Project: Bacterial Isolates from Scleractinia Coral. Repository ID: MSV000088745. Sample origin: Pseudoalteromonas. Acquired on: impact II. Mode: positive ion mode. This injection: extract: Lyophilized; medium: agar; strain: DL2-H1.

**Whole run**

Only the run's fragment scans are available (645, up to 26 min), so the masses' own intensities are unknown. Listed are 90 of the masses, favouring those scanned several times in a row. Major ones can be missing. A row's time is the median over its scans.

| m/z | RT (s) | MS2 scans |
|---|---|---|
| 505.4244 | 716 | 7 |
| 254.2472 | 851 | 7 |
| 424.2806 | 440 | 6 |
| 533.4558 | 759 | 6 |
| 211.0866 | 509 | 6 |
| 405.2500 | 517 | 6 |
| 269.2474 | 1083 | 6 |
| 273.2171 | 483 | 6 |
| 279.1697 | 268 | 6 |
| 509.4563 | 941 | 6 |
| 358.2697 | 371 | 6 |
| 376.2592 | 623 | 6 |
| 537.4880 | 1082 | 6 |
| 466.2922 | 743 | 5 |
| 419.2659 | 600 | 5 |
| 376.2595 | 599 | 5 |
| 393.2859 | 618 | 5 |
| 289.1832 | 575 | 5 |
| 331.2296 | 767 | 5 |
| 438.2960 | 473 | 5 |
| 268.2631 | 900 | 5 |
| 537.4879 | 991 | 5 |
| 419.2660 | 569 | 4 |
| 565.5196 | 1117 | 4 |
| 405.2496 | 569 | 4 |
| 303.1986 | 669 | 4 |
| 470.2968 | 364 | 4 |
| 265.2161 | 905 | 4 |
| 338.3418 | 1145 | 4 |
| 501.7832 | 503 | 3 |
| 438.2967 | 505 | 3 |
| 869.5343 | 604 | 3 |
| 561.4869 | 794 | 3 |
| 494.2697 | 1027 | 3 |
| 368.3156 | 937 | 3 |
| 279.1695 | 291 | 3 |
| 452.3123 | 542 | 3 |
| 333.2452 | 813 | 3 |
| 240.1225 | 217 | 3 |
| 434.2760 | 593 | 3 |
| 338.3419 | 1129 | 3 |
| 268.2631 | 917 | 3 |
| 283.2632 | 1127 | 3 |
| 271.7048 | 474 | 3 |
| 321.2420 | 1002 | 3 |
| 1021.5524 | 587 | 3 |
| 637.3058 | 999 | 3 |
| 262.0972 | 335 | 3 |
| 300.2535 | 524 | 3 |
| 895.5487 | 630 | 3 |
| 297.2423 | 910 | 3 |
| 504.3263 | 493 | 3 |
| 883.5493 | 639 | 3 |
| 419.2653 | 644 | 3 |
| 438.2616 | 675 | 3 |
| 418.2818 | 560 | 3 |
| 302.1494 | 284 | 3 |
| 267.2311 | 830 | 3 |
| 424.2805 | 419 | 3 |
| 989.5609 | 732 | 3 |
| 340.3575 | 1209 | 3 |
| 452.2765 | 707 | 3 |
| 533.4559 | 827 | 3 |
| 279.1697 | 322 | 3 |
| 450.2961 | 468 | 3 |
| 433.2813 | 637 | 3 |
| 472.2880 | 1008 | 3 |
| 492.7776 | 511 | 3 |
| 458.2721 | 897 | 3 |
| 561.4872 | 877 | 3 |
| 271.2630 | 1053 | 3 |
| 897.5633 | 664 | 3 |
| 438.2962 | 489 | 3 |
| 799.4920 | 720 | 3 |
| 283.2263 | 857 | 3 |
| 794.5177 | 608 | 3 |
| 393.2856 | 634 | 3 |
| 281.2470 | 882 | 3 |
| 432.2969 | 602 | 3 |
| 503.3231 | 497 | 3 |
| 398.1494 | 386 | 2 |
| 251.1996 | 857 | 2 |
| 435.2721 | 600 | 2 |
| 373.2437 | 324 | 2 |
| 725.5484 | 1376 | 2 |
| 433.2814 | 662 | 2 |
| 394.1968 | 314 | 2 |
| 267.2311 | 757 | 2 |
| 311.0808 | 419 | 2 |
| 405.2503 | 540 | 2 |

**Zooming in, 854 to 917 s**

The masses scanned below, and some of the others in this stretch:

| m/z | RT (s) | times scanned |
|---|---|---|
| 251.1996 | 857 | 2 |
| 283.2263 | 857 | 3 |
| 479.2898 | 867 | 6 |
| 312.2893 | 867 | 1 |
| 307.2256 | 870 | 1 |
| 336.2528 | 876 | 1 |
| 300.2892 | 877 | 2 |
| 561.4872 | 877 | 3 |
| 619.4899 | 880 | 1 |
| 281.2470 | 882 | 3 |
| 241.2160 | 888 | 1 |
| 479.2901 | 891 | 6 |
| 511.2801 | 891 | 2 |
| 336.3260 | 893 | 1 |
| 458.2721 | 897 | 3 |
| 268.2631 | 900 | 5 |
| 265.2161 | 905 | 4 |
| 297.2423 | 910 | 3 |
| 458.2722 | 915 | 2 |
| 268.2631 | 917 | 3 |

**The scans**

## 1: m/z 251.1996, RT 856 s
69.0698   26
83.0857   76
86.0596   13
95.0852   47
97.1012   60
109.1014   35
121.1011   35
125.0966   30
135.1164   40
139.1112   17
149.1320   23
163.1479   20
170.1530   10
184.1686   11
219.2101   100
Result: Best ion formula, uncertain: C16H27O2+. (p = 0.53).
Peak formulas, by exact mass: 163.1479: C12H19+ (C4H8O2 lost) | 149.1320: C11H17+ | 139.1112: C9H15O+ | 135.1164: C10H15+ | 125.0966: C8H13O+ | 121.1011: C9H13+ | 109.1014: C8H13+ | 97.1012: C7H13+ | 95.0852: C7H11+ | 83.0857: C6H11+ | 69.0698: C5H9+

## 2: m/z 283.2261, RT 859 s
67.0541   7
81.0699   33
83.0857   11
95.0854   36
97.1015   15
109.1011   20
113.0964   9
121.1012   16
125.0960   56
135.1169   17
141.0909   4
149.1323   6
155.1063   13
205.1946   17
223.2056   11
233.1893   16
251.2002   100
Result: A weak lead: FA 16:2;O methyl ester, C17H30O3, [M+H]+. (p = 0.60).
Peak formulas, by exact mass: 251.2002: C16H27O2+ (CH4O lost) | 233.1893: C16H25O+ | 223.2056: C15H27O+ (C2H4O2 lost) | 205.1946: C15H25+ (C2H6O3 lost) | 155.1063: C9H15O2+ | 149.1323: C11H17+ | 141.0909: C8H13O2+ | 135.1169: C10H15+ | 125.0960: C8H13O+ | 121.1012: C9H13+ | 113.0964: C7H13O+ | 109.1011: C8H13+ | 97.1015: C7H13+ | 95.0854: C7H11+ | 83.0857: C6H11+ | 81.0699: C6H9+ | 67.0541: C5H7+

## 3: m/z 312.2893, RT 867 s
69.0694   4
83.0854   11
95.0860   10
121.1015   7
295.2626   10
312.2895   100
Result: Composition C19H38NO2+; not identified further. (p = 1.00).
Peak formulas, by exact mass: 312.2895: precursor | 295.2626: C19H35O2+ (NH3 lost) | 121.1015: C9H13+ | 95.0860: C7H11+ | 83.0854: C6H11+ | 69.0694: C5H9+

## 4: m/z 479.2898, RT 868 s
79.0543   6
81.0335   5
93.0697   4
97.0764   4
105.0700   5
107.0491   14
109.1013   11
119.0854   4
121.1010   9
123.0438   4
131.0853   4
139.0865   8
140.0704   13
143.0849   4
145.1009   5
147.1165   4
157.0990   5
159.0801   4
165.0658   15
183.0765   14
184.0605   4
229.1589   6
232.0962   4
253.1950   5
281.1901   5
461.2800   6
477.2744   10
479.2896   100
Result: Likely formula C29H38N2O4 ([M+H]+, ion C29H39N2O4+). (p = 0.95).
Peak formulas, by exact mass: 479.2896: precursor | 461.2800: C29H37N2O3+ (H2O lost) | 281.1901: C20H25O+ | 253.1950: C19H25+ | 232.0962: C13H14NO3+ | 229.1589: C16H21O+ | 184.0605: C8H10NO4+ | 183.0765: C8H11N2O3+ | 165.0658: C8H9N2O2+ | 159.0801: C11H11O+ | 147.1165: C11H15+ | 145.1009: C11H13+ | 143.0849: C11H11+ | 140.0704: C7H10NO2+ | 139.0865: C7H11N2O+ | 131.0853: C10H11+ | 123.0438: C7H7O2+ | 121.1010: C9H13+ | 119.0854: C9H11+ | 109.1013: C8H13+ | 107.0491: C7H7O+ | 105.0700: C8H9+ | 97.0764: C5H9N2+ | 93.0697: C7H9+ | 81.0335: C5H5O+ | 79.0543: C6H7+
Ranked candidates for C29H38N2O4 [M+H]+: Ikarugamycin, CCC1C(C)CC2C1C=CC1C3CC=CC(=O)NCCCC4NC(=O)C(=C(O)C=CC3CC12)C4=O 0.44 | pactamide C, CCC1CC2CC3C=CC=CC(=O)NCCCC4NC(=O)C(=C4O)C(=O)C=CC=CCC3C2C1C 0.09 | other 0.47

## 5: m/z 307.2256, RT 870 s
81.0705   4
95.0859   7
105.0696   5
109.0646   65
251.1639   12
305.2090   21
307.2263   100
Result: Likely formula C19H30O3 ([M+H]+, ion C19H31O3+). (p = 0.72).
Peak formulas, by exact mass: 307.2263: precursor | 251.1639: C15H23O3+ (C4H8 lost) | 109.0646: C7H9O+ | 105.0696: C8H9+ | 95.0859: C7H11+ | 81.0705: C6H9+
Ranked candidates for C19H30O3 [M+H]+: 9-(3-methyl-5-pentylfuran-2-yl)non-8-enoic acid, CCCCCc1cc(C)c(C=CCCCCCCC(=O)O)o1 0.13 | CCC=CC(CC)CC(C)Cc1cc(CC)c(CC(=O)O)o1 0.08 | other 0.79

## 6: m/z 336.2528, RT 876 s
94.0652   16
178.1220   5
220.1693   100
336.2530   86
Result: Likely formula C20H33NO3 ([M+H]+, ion C20H34NO3+). (p = 0.84).
Peak formulas, by exact mass: 336.2530: precursor | 220.1693: C14H22NO+ | 178.1220: C11H16NO+ | 94.0652: C6H8N+

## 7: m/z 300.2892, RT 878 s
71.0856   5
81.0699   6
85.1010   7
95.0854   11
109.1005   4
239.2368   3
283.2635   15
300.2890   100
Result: Composition C18H38NO2+; not identified further. (p = 1.00). Likely class: Organonitrogen compounds.
Peak formulas, by exact mass: 300.2890: precursor | 283.2635: C18H35O2+ (NH3 lost) | 239.2368: C16H31O+ (C2H7NO lost) | 109.1005: C8H13+ | 95.0854: C7H11+ | 85.1010: C6H13+ | 81.0699: C6H9+ | 71.0856: C5H11+

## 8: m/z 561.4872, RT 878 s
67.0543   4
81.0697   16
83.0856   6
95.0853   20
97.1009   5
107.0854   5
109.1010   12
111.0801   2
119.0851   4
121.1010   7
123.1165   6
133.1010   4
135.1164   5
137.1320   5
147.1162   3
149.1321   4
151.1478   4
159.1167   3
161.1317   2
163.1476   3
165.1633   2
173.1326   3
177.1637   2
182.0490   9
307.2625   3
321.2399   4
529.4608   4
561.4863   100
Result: Composition C36H65O4+; not identified further. (p = 1.00).
Peak formulas, by exact mass: 561.4863: precursor | 529.4608: C35H61O3+ (CH4O lost) | 307.2625: C20H35O2+ | 177.1637: C13H21+ | 173.1326: C13H17+ | 165.1633: C12H21+ | 163.1476: C12H19+ | 161.1317: C12H17+ | 159.1167: C12H15+ | 151.1478: C11H19+ | 149.1321: C11H17+ | 147.1162: C11H15+ | 137.1320: C10H17+ | 135.1164: C10H15+ | 133.1010: C10H13+ | 123.1165: C9H15+ | 121.1010: C9H13+ | 119.0851: C9H11+ | 111.0801: C7H11O+ | 109.1010: C8H13+ | 107.0854: C8H11+ | 97.1009: C7H13+ | 95.0853: C7H11+ | 83.0856: C6H11+ | 81.0697: C6H9+ | 67.0543: C5H7+

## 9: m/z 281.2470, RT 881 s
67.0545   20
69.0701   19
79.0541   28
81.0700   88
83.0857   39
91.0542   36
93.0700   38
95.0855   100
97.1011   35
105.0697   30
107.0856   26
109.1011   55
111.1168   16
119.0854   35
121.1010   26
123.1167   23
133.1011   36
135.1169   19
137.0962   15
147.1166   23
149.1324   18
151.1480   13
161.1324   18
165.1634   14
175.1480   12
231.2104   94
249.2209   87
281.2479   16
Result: A weak lead: FA 17:2 methyl ester, C18H32O2, [M+H]+. (p = 0.52).
Peak formulas, by exact mass: 281.2479: precursor | 249.2209: C17H29O+ (CH4O lost) | 231.2104: C17H27+ | 165.1634: C12H21+ | 151.1480: C11H19+ | 149.1324: C11H17+ | 147.1166: C11H15+ | 137.0962: C9H13O+ | 135.1169: C10H15+ | 133.1011: C10H13+ | 123.1167: C9H15+ | 121.1010: C9H13+ | 119.0854: C9H11+ | 111.1168: C8H15+ | 109.1011: C8H13+ | 107.0856: C8H11+ | 105.0697: C8H9+ | 97.1011: C7H13+ | 95.0855: C7H11+ | 93.0700: C7H9+ | 91.0542: C7H7+ | 83.0857: C6H11+ | 81.0700: C6H9+ | 79.0541: C6H7+ | 69.0701: C5H9+ | 67.0545: C5H7+

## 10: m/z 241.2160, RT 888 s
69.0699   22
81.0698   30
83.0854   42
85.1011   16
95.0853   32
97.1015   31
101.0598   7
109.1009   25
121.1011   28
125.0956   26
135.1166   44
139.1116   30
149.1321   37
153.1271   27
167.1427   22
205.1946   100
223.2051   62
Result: Level 3: related to the [M+H-H2O]+ ion of 3-hydroxylauric acid, CCCCCCCCCC(O)CC(=O)O, with +C3H6 (+42.0470 Da). Ion formula C15H29O2+. Reads as C3H6 more (longer chain). The link is tentative.
Peak formulas, by exact mass: 223.2051: C15H27O+ (H2O lost) | 205.1946: C15H25+ (2 H2O lost) | 167.1427: C11H19O+ (C4H10O lost) | 153.1271: C10H17O+ (C5H12O lost) | 139.1116: C9H15O+ | 125.0956: C8H13O+ | 121.1011: C9H13+ | 109.1009: C8H13+ | 101.0598: C5H9O2+ | 97.1015: C7H13+ | 95.0853: C7H11+ | 85.1011: C6H13+ | 83.0854: C6H11+ | 81.0698: C6H9+

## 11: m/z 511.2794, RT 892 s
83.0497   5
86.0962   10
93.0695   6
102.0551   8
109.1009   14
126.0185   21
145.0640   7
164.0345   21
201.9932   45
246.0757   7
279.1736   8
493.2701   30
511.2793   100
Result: Likely formula C29H38N2O6 ([M+H]+, ion C29H39N2O6+). (p = 0.80).
Peak formulas, by exact mass: 511.2793: precursor | 493.2701: C29H37N2O5+ (H2O lost) | 279.1736: C20H23O+ | 246.0757: C13H12NO4+ | 164.0345: C8H6NO3+ | 145.0640: C10H9O+ | 126.0185: C5H4NO3+ | 109.1009: C8H13+ | 102.0551: C4H8NO2+ | 93.0695: C7H9+ | 86.0962: C5H12N+ | 83.0497: C5H7O+
Ranked candidates for C29H38N2O6 [M+H]+: Maltophilin, CCC1CC2CC3C4CC=CC(=O)NCCC(O)C5NC(=O)C(=C(O)C=CC4CC(=O)C3C2C1C)C5=O 0.12 | other 0.88

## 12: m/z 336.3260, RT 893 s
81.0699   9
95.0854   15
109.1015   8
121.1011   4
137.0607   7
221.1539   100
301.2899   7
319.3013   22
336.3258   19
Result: Best ion formula, uncertain: C22H42NO+. This spectrum alone may not be enough to confirm it. Much of the strong signal is not assigned to this ion.

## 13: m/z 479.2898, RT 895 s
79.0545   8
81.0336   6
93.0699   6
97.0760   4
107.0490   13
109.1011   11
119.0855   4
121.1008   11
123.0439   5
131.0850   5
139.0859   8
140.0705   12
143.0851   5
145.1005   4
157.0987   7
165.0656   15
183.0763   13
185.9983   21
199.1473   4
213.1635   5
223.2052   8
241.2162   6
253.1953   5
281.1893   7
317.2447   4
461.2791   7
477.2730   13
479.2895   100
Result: Likely formula C29H38N2O4 ([M+H]+, ion C29H39N2O4+). (p = 0.98).
Peak formulas, by exact mass: 479.2895: precursor | 461.2791: C29H37N2O3+ (H2O lost) | 281.1893: C20H25O+ | 253.1953: C19H25+ | 241.2162: C15H29O2+ | 223.2052: C15H27O+ | 213.1635: C16H21+ | 199.1473: C15H19+ | 183.0763: C8H11N2O3+ | 165.0656: C8H9N2O2+ | 145.1005: C11H13+ | 143.0851: C11H11+ | 140.0705: C7H10NO2+ | 139.0859: C7H11N2O+ | 131.0850: C10H11+ | 123.0439: C7H7O2+ | 121.1008: C9H13+ | 119.0855: C9H11+ | 109.1011: C8H13+ | 107.0490: C7H7O+ | 97.0760: C5H9N2+ | 93.0699: C7H9+ | 81.0336: C5H5O+ | 79.0545: C6H7+
Ranked candidates for C29H38N2O4 [M+H]+: Ikarugamycin, CCC1C(C)CC2C1C=CC1C3CC=CC(=O)NCCCC4NC(=O)C(=C(O)C=CC3CC12)C4=O 0.36 | pactamide C, CCC1CC2CC3C=CC=CC(=O)NCCCC4NC(=O)C(=C4O)C(=O)C=CC=CCC3C2C1C 0.11 | other 0.53

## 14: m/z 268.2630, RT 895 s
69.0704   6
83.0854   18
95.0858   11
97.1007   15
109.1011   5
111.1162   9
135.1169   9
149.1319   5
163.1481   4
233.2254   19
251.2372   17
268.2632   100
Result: Composition C17H34NO+; not identified further. (p = 0.98).
Peak formulas, by exact mass: 268.2632: precursor | 251.2372: C17H31O+ (NH3 lost) | 233.2254: C17H29+ (H2O + NH3 lost) | 135.1169: C10H15+ | 111.1162: C8H15+ | 109.1011: C8H13+ | 97.1007: C7H13+ | 95.0858: C7H11+ | 83.0854: C6H11+ | 69.0704: C5H9+

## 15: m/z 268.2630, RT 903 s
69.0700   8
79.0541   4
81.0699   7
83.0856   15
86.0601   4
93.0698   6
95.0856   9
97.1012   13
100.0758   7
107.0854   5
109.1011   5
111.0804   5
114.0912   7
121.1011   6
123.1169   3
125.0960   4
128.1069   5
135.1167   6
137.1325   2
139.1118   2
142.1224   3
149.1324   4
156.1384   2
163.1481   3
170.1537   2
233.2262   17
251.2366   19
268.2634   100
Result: A weak lead: FA 17:1 amide, C17H33NO, [M+H]+. (p = 0.52).
Peak formulas, by exact mass: 268.2634: precursor | 251.2366: C17H31O+ (NH3 lost) | 233.2262: C17H29+ (H2O + NH3 lost) | 170.1537: C10H20NO+ (C7H14 lost) | 156.1384: C9H18NO+ | 142.1224: C8H16NO+ | 139.1118: C9H15O+ | 137.1325: C10H17+ | 135.1167: C10H15+ | 128.1069: C7H14NO+ | 125.0960: C8H13O+ | 123.1169: C9H15+ | 121.1011: C9H13+ | 114.0912: C6H12NO+ | 111.0804: C7H11O+ | 109.1011: C8H13+ | 107.0854: C8H11+ | 100.0758: C5H10NO+ | 97.1012: C7H13+ | 95.0856: C7H11+ | 93.0698: C7H9+ | 86.0601: C4H8NO+ | 83.0856: C6H11+ | 81.0699: C6H9+ | 79.0541: C6H7+ | 69.0700: C5H9+

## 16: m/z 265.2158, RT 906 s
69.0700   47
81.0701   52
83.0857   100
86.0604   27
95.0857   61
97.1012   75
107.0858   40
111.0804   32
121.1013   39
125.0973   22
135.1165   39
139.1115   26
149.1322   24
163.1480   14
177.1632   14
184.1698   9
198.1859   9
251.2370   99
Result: Composition C17H29O2+; not identified further. (p = 0.99).
Peak formulas, by exact mass: 177.1632: C13H21+ (C4H8O2 lost) | 163.1480: C12H19+ | 149.1322: C11H17+ | 139.1115: C9H15O+ | 135.1165: C10H15+ | 121.1013: C9H13+ | 111.0804: C7H11O+ | 107.0858: C8H11+ | 97.1012: C7H13+ | 95.0857: C7H11+ | 83.0857: C6H11+ | 81.0701: C6H9+ | 69.0700: C5H9+

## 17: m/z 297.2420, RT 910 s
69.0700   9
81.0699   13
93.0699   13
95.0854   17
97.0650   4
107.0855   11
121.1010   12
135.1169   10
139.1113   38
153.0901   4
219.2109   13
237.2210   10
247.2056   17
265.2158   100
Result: A weak lead: FA 17:2;O methyl ester, C18H32O3, [M+H]+. (p = 0.75).
Peak formulas, by exact mass: 265.2158: C17H29O2+ (CH4O lost) | 247.2056: C17H27O+ | 237.2210: C16H29O+ (C2H4O2 lost) | 219.2109: C16H27+ (C2H6O3 lost) | 153.0901: C9H13O2+ | 139.1113: C9H15O+ | 135.1169: C10H15+ | 121.1010: C9H13+ | 107.0855: C8H11+ | 97.0650: C6H9O+ | 95.0854: C7H11+ | 93.0699: C7H9+ | 81.0699: C6H9+ | 69.0700: C5H9+

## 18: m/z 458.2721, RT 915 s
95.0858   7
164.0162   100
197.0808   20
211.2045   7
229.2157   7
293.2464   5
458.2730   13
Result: Small ions: 95.0858 C7H11+. Tentative formulas, best first: C21H41NNaO8+ 0.10.

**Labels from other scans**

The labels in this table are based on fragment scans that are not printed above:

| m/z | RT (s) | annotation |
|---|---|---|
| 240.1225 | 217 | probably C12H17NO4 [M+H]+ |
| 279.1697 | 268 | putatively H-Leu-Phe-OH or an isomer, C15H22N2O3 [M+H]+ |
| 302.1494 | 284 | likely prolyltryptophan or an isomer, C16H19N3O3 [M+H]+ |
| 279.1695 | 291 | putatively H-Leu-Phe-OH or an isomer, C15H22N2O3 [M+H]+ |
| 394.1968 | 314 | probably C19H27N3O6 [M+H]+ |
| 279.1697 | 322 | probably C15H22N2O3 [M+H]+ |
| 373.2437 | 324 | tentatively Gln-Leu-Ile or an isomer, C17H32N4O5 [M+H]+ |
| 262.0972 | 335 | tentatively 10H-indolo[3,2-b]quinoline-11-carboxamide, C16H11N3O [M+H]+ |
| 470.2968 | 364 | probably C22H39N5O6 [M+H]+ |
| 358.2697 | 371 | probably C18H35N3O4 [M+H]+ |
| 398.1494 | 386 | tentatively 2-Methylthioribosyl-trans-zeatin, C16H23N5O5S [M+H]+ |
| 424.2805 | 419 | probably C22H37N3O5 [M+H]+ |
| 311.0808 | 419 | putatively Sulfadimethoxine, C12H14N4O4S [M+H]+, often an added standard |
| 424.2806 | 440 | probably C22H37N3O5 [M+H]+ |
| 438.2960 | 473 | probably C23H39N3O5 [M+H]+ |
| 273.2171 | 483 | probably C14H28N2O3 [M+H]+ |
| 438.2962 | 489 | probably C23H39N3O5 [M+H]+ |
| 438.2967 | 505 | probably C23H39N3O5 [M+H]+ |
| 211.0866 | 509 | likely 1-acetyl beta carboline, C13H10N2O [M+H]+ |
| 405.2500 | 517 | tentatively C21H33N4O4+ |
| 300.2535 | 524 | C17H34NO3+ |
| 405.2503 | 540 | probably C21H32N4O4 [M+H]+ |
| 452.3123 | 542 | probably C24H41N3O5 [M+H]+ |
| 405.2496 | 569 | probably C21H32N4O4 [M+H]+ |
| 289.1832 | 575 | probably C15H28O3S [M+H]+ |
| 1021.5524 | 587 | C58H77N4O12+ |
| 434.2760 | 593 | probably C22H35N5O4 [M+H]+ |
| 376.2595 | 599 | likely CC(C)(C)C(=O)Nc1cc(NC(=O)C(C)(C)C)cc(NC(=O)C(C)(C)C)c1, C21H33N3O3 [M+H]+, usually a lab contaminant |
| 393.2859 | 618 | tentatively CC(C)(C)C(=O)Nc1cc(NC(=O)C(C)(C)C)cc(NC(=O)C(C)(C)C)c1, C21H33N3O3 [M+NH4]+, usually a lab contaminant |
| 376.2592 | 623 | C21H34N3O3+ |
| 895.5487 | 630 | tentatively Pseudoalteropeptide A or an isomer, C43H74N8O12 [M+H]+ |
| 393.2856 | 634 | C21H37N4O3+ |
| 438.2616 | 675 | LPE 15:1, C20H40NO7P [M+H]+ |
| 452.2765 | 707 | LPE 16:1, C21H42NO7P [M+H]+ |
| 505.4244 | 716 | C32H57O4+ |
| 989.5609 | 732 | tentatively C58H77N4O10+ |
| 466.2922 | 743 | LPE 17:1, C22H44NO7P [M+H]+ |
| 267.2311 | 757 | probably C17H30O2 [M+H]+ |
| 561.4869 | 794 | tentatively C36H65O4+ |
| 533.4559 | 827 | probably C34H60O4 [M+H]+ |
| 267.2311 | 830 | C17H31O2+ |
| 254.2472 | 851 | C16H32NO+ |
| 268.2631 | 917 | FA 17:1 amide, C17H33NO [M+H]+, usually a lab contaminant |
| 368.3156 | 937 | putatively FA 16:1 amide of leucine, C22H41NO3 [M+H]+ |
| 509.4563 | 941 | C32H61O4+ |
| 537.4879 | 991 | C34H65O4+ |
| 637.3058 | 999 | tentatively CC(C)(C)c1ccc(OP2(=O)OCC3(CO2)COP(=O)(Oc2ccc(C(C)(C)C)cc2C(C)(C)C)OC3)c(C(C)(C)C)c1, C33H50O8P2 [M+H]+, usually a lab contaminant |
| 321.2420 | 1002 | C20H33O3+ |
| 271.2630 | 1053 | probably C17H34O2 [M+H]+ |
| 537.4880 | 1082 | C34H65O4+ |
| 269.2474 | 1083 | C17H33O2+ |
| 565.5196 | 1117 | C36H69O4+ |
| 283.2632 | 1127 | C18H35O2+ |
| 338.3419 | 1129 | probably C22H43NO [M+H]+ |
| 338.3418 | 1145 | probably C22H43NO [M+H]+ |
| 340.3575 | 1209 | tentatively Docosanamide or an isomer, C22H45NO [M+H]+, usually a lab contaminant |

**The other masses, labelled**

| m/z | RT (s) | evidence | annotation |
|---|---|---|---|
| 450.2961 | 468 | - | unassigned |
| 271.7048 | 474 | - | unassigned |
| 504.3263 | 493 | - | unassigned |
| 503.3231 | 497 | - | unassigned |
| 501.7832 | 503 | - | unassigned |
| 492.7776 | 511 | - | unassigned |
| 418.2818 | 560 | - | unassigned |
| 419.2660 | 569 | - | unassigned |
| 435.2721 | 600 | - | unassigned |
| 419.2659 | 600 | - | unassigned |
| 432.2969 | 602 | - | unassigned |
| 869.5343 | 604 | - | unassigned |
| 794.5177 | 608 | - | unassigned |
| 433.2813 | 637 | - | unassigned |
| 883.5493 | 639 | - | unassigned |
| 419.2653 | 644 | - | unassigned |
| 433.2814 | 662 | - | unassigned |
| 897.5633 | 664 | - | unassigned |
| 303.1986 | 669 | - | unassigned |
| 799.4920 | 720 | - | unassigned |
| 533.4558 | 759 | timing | probably [2M+H]+ of the molecule that gives 267.2311 (C17H30O2) |
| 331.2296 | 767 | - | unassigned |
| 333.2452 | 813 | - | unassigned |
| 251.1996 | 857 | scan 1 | tentatively C16H27O2+ |
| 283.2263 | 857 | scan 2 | tentatively FA 16:2;O methyl ester, C17H30O3 [M+H]+ |
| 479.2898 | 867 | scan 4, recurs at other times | probably C29H38N2O4 [M+H]+ (perhaps background, or a peak's tail) |
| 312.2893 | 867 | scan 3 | C19H38NO2+ |
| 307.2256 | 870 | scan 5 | probably C19H30O3 [M+H]+ |
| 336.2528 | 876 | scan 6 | probably C20H33NO3 [M+H]+ |
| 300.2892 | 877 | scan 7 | C18H38NO2+ |
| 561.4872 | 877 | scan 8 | C36H65O4+ |
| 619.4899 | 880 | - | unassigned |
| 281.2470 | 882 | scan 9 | tentatively FA 17:2 methyl ester, C18H32O2 [M+H]+ |
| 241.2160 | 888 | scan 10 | C15H29O2+ |
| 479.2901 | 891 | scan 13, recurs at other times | probably C29H38N2O4 [M+H]+ (perhaps background, or a peak's tail) |
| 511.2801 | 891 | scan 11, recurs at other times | probably C29H38N2O6 [M+H]+ (perhaps background, or a peak's tail) |
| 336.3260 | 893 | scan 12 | tentatively C22H42NO+ (the spectrum may be mixed) |
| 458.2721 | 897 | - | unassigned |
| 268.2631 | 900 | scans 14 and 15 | tentatively FA 17:1 amide, C17H33NO [M+H]+, usually a lab contaminant |
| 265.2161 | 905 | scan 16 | C17H29O2+ |
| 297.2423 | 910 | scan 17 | tentatively FA 17:2;O methyl ester, C18H32O3 [M+H]+ |
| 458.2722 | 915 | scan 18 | unassigned |
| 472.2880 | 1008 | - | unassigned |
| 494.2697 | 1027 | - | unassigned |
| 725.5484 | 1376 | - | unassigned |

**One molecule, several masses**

- At 757 s, 2 masses probably come from one molecule, C17H30O2: 267.2311 [M+H]+ and 533.4558 [2M+H]+.